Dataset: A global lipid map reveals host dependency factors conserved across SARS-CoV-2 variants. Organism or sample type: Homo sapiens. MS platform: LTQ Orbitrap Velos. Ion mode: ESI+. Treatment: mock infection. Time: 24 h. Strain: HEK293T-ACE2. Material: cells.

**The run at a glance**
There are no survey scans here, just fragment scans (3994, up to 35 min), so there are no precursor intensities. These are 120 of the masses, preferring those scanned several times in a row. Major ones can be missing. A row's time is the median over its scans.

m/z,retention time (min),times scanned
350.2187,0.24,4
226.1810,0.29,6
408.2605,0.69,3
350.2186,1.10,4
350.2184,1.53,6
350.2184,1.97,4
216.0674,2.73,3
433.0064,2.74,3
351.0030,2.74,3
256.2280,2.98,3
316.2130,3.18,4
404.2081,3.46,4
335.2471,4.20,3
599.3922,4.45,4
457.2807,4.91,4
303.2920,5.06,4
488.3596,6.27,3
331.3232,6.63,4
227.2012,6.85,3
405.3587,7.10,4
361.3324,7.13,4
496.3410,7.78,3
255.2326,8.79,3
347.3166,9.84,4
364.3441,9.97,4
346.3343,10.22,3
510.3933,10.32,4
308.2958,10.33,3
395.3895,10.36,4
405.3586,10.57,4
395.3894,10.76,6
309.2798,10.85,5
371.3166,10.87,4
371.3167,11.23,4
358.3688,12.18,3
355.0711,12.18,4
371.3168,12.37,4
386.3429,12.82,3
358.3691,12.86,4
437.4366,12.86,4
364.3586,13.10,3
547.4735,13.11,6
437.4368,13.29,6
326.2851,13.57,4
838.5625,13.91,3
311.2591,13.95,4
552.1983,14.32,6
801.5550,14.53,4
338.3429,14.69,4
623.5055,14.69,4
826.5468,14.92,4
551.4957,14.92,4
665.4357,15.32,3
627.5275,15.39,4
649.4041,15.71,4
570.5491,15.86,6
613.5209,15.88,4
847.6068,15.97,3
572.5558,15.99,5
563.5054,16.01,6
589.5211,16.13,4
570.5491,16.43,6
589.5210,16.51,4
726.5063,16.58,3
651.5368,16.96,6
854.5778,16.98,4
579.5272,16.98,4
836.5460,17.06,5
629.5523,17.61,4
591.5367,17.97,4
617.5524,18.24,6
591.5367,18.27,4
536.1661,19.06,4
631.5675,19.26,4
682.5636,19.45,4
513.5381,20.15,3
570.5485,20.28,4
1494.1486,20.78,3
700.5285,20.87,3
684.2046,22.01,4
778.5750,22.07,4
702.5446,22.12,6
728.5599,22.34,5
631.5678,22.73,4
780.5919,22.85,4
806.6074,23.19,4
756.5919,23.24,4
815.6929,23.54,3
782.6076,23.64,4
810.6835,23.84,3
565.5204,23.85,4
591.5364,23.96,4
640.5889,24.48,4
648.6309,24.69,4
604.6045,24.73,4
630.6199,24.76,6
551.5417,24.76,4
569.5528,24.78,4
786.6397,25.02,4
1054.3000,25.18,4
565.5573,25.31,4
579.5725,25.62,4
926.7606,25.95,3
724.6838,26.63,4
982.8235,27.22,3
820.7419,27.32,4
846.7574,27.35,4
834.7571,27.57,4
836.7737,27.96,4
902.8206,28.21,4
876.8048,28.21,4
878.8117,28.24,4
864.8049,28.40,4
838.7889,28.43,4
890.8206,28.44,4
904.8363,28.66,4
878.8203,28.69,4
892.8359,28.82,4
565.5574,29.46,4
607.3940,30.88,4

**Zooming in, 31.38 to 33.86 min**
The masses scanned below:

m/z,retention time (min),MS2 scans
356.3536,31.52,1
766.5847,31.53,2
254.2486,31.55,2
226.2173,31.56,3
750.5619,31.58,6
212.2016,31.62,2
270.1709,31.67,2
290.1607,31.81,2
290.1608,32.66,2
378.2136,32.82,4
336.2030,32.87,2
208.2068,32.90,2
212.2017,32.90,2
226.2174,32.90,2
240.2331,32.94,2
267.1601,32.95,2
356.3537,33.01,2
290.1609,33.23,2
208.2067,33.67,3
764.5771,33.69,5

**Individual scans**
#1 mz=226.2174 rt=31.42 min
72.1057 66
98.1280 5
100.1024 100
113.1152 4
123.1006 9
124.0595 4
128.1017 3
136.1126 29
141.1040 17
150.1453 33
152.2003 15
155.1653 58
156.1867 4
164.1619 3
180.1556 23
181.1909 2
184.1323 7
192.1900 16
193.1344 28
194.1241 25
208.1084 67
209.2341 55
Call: Ion formula probably C14H28NO+. A better scan would help confirm this. Much of the strong signal is not assigned to this ion.

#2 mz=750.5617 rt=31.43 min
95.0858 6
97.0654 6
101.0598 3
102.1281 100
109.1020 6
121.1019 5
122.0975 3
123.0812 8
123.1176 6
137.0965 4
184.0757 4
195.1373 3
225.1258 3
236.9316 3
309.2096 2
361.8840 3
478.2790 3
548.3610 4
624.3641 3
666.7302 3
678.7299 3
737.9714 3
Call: Fragments with one fitting formula: 123.1176 C9H15+, 123.0812 C8H11O+, 109.1020 C8H13+, 102.1281 C6H16N+, 97.0654 C6H9O+, 95.0858 C7H11+. No formula scored well. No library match.

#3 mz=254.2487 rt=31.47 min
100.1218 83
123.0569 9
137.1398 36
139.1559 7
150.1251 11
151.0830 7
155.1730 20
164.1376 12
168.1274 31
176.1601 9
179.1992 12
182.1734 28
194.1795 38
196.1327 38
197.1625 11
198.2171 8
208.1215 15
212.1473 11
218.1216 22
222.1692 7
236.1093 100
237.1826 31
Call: Ion formula probably C16H32NO+. Much of the strong signal is not assigned to this ion.

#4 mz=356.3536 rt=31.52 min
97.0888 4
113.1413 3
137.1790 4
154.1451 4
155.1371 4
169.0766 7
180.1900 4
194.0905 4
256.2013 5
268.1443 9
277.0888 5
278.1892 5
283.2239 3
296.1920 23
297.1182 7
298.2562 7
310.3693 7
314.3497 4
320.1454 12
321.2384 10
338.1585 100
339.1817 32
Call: Ion formula probably C22H46NO2+. Much of the strong signal is not assigned to this ion.

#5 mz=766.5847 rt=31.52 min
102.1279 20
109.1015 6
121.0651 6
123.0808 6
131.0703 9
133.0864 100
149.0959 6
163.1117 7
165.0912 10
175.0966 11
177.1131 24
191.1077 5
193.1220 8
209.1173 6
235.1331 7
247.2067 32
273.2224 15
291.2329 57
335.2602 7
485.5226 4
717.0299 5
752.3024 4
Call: Fragments with one fitting formula: 133.0864 C6H13O3+, 123.0808 C8H11O+, 121.0651 C8H9O+, 109.1015 C8H13+, 102.1279 C6H16N+. Commonly read as 133.0864 (polyethylene glycol unit), though other structures fit. No formula scored well. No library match.

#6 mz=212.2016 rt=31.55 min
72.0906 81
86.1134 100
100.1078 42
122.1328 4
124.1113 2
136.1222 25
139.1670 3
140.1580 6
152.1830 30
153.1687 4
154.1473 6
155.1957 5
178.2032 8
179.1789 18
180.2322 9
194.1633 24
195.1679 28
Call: Ion formula probably C13H26NO+. Much of the strong signal is not assigned to this ion.

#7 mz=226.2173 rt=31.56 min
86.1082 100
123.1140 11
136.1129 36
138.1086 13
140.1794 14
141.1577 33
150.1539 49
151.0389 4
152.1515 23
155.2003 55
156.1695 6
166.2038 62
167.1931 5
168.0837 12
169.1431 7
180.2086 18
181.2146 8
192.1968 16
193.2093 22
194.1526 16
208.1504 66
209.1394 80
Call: Ion formula probably C14H28NO+. A better scan would help confirm this. Much of the strong signal is not assigned to this ion.

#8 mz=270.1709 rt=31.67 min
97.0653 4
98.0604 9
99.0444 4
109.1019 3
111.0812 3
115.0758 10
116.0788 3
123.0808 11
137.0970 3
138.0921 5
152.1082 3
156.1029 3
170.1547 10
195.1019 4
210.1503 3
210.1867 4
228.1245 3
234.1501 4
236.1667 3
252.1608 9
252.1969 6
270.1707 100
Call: The ion is C14H24NO4+.
Peaks:
97.0653 C6H9O+
98.0604 C5H8NO+
99.0444 C5H7O2+
109.1019 C8H13+
111.0812 C7H11O+
115.0758 C6H11O2+
123.0808 C8H11O+
137.0970 C9H13O+
138.0921 C8H12NO+
152.1082 C9H14NO+
156.1029 C8H14NO2+
170.1547 C10H20NO+
195.1019 C11H15O3+ (loss of C3H9NO)
210.1503 C12H20NO2+ (loss of C2H4O2)
228.1245 C11H18NO4+ (loss of C3H6)
234.1501 C14H20NO2+ (loss of 2 H2O)
252.1608 C14H22NO3+ (loss of H2O)
270.1707 C14H24NO4+ (precursor)

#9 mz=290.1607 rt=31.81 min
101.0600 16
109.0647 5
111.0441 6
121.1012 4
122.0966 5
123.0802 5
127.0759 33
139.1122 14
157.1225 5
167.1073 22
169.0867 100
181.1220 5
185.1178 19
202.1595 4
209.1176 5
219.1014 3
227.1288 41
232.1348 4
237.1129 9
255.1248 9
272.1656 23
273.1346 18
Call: The ion is C13H24NO6+.
Peaks:
101.0600 C5H9O2+
109.0647 C7H9O+
111.0441 C6H7O2+
123.0802 C8H11O+
127.0759 C7H11O2+
139.1122 C9H15O+
157.1225 C9H17O2+
167.1073 C10H15O2+
169.0867 C9H13O3+
185.1178 C10H17O3+
209.1176 C12H17O3+
227.1288 C12H19O4+ (loss of CH5NO2)
237.1129 C13H17O4+ (loss of 2 H2O + NH3)
255.1248 C13H19O5+ (loss of H2O + NH3)
273.1346 C13H21O6+ (loss of NH3)

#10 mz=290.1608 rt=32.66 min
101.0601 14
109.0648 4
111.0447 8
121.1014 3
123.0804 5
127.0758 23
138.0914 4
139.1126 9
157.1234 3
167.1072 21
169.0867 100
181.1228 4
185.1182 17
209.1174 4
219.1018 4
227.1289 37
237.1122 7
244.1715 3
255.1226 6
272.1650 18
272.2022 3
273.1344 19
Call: The ion is C13H24NO6+.
Peaks:
101.0601 C5H9O2+
109.0648 C7H9O+
111.0447 C6H7O2+
123.0804 C8H11O+
127.0758 C7H11O2+
139.1126 C9H15O+
167.1072 C10H15O2+
169.0867 C9H13O3+
181.1228 C11H17O2+
185.1182 C10H17O3+
209.1174 C12H17O3+
227.1289 C12H19O4+ (loss of CH5NO2)
237.1122 C13H17O4+ (loss of 2 H2O + NH3)
273.1344 C13H21O6+ (loss of NH3)

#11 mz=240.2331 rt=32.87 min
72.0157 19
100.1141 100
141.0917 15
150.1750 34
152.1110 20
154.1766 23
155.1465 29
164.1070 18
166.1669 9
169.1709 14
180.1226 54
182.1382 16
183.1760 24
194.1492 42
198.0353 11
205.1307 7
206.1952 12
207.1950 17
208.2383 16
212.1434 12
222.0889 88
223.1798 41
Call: Ion formula probably C15H30NO+. A better scan would help confirm this. Much of the strong signal is not assigned to this ion.

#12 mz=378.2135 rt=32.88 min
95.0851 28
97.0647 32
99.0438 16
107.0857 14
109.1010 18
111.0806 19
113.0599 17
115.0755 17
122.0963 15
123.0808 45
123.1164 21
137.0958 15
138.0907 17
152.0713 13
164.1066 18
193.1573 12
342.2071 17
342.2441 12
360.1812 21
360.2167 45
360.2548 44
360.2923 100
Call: Ion formula probably C17H32NO8+. This spectrum alone may not be enough to confirm it.

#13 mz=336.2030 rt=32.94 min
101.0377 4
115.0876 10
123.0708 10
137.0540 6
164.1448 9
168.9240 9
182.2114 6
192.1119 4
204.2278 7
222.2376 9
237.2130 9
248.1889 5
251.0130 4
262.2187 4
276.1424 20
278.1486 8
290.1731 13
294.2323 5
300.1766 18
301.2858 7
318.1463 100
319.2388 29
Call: Fragments with one fitting formula: 115.0876 C5H11N2O+. No formula scored well. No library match.

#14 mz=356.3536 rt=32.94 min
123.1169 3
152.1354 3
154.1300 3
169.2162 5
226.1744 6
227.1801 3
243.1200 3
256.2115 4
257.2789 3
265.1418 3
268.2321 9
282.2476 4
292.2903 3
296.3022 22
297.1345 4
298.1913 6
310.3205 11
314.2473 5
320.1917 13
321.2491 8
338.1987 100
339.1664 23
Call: Ion formula probably C22H46NO2+. Much of the strong signal is not assigned to this ion.

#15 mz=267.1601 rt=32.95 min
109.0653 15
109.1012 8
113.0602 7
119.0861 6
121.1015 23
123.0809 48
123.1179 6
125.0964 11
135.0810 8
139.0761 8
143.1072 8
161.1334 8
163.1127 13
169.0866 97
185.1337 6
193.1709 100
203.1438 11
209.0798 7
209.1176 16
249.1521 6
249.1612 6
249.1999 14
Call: C15H23O4+; most likely C15H22O4 as [M+H]+. No structure assigned.
Peaks:
109.0653 C7H9O+
109.1012 C8H13+
113.0602 C6H9O2+
119.0861 C9H11+
121.1015 C9H13+
123.0809 C8H11O+
123.1179 C9H15+
125.0964 C8H13O+
135.0810 C9H11O+
139.0761 C8H11O2+
143.1072 C8H15O2+
161.1334 C12H17+
163.1127 C11H15O+
169.0866 C9H13O3+ (loss of C6H10O)
185.1337 C14H17+
203.1438 C14H19O+ (loss of CH2O2 + H2O)
209.1176 C12H17O3+ (loss of C3H6O)

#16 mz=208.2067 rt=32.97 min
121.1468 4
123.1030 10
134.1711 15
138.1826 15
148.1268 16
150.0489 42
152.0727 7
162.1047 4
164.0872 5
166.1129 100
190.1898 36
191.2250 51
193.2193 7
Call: Ion formula probably C14H26N+. Much of the strong signal is not assigned to this ion.

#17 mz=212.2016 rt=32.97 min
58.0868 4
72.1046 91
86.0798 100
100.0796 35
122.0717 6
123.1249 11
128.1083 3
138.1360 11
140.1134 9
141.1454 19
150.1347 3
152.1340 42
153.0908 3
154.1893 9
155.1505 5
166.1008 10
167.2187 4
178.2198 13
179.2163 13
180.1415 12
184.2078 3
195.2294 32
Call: Ion formula probably C13H26NO+. Much of the strong signal is not assigned to this ion.

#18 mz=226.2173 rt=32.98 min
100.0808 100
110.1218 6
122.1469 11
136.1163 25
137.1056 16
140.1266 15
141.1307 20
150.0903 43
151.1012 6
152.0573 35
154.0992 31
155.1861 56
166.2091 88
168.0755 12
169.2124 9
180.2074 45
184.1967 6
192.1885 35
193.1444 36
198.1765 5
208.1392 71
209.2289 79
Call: Ion formula probably C14H28NO+. A better scan would help confirm this. Much of the strong signal is not assigned to this ion.

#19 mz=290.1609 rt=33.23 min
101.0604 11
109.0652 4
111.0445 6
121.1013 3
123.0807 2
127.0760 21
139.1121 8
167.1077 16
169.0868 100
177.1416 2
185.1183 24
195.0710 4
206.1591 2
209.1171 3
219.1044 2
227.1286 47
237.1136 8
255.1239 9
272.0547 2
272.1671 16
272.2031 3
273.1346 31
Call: The ion is C13H24NO6+.
Peaks:
101.0604 C5H9O2+
111.0445 C6H7O2+
127.0760 C7H11O2+
139.1121 C9H15O+
167.1077 C10H15O2+
169.0868 C9H13O3+
185.1183 C10H17O3+
227.1286 C12H19O4+ (loss of CH5NO2)
237.1136 C13H17O4+ (loss of 2 H2O + NH3)
255.1239 C13H19O5+ (loss of H2O + NH3)
273.1346 C13H21O6+ (loss of NH3)

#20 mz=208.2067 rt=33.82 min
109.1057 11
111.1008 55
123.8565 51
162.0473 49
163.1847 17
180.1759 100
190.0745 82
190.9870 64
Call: Ion formula probably C14H26N+. Much of the strong signal is not assigned to this ion.

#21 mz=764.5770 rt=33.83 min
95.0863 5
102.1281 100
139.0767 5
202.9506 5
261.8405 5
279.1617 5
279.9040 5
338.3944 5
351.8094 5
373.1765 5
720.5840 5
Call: Fragments with one fitting formula: 139.0767 C8H11O2+, 102.1281 C6H16N+, 95.0863 C7H11+. No formula scored well. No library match.

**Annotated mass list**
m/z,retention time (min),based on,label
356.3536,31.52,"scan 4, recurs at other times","tentatively C22H46NO2+ (the spectrum may be mixed) (perhaps background, or a peak's tail)"
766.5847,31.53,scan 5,no label
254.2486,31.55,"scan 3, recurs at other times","tentatively C16H32NO+ (the spectrum may be mixed) (perhaps background, or a peak's tail)"
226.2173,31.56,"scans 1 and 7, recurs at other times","tentatively C14H28NO+ (the spectrum may be mixed) (perhaps background, or a peak's tail)"
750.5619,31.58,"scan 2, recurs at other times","no label (perhaps background, or a peak's tail)"
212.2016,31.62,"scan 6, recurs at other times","tentatively C13H26NO+ (the spectrum may be mixed) (perhaps background, or a peak's tail)"
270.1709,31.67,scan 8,C14H24NO4+
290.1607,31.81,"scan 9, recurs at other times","C13H24NO6+ (perhaps background, or a peak's tail)"
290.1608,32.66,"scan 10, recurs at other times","C13H24NO6+ (perhaps background, or a peak's tail)"
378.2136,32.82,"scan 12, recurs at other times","tentatively C17H32NO8+ (perhaps background, or a peak's tail)"
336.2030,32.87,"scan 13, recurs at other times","no label (perhaps background, or a peak's tail)"
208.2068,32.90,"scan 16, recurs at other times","tentatively C14H26N+ (the spectrum may be mixed) (perhaps background, or a peak's tail)"
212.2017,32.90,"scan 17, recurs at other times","tentatively C13H26NO+ (the spectrum may be mixed) (perhaps background, or a peak's tail)"
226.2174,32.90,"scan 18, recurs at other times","tentatively C14H28NO+ (the spectrum may be mixed) (perhaps background, or a peak's tail)"
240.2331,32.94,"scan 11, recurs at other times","tentatively C15H30NO+ (the spectrum may be mixed) (perhaps background, or a peak's tail)"
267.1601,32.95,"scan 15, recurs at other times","probably C15H22O4 [M+H]+ (perhaps background, or a peak's tail)"
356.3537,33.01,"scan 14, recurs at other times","tentatively C22H46NO2+ (the spectrum may be mixed) (perhaps background, or a peak's tail)"
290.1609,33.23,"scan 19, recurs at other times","C13H24NO6+ (perhaps background, or a peak's tail)"
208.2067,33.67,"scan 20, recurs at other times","tentatively C14H26N+ (the spectrum may be mixed) (perhaps background, or a peak's tail)"
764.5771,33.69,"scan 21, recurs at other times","no label (perhaps background, or a peak's tail)"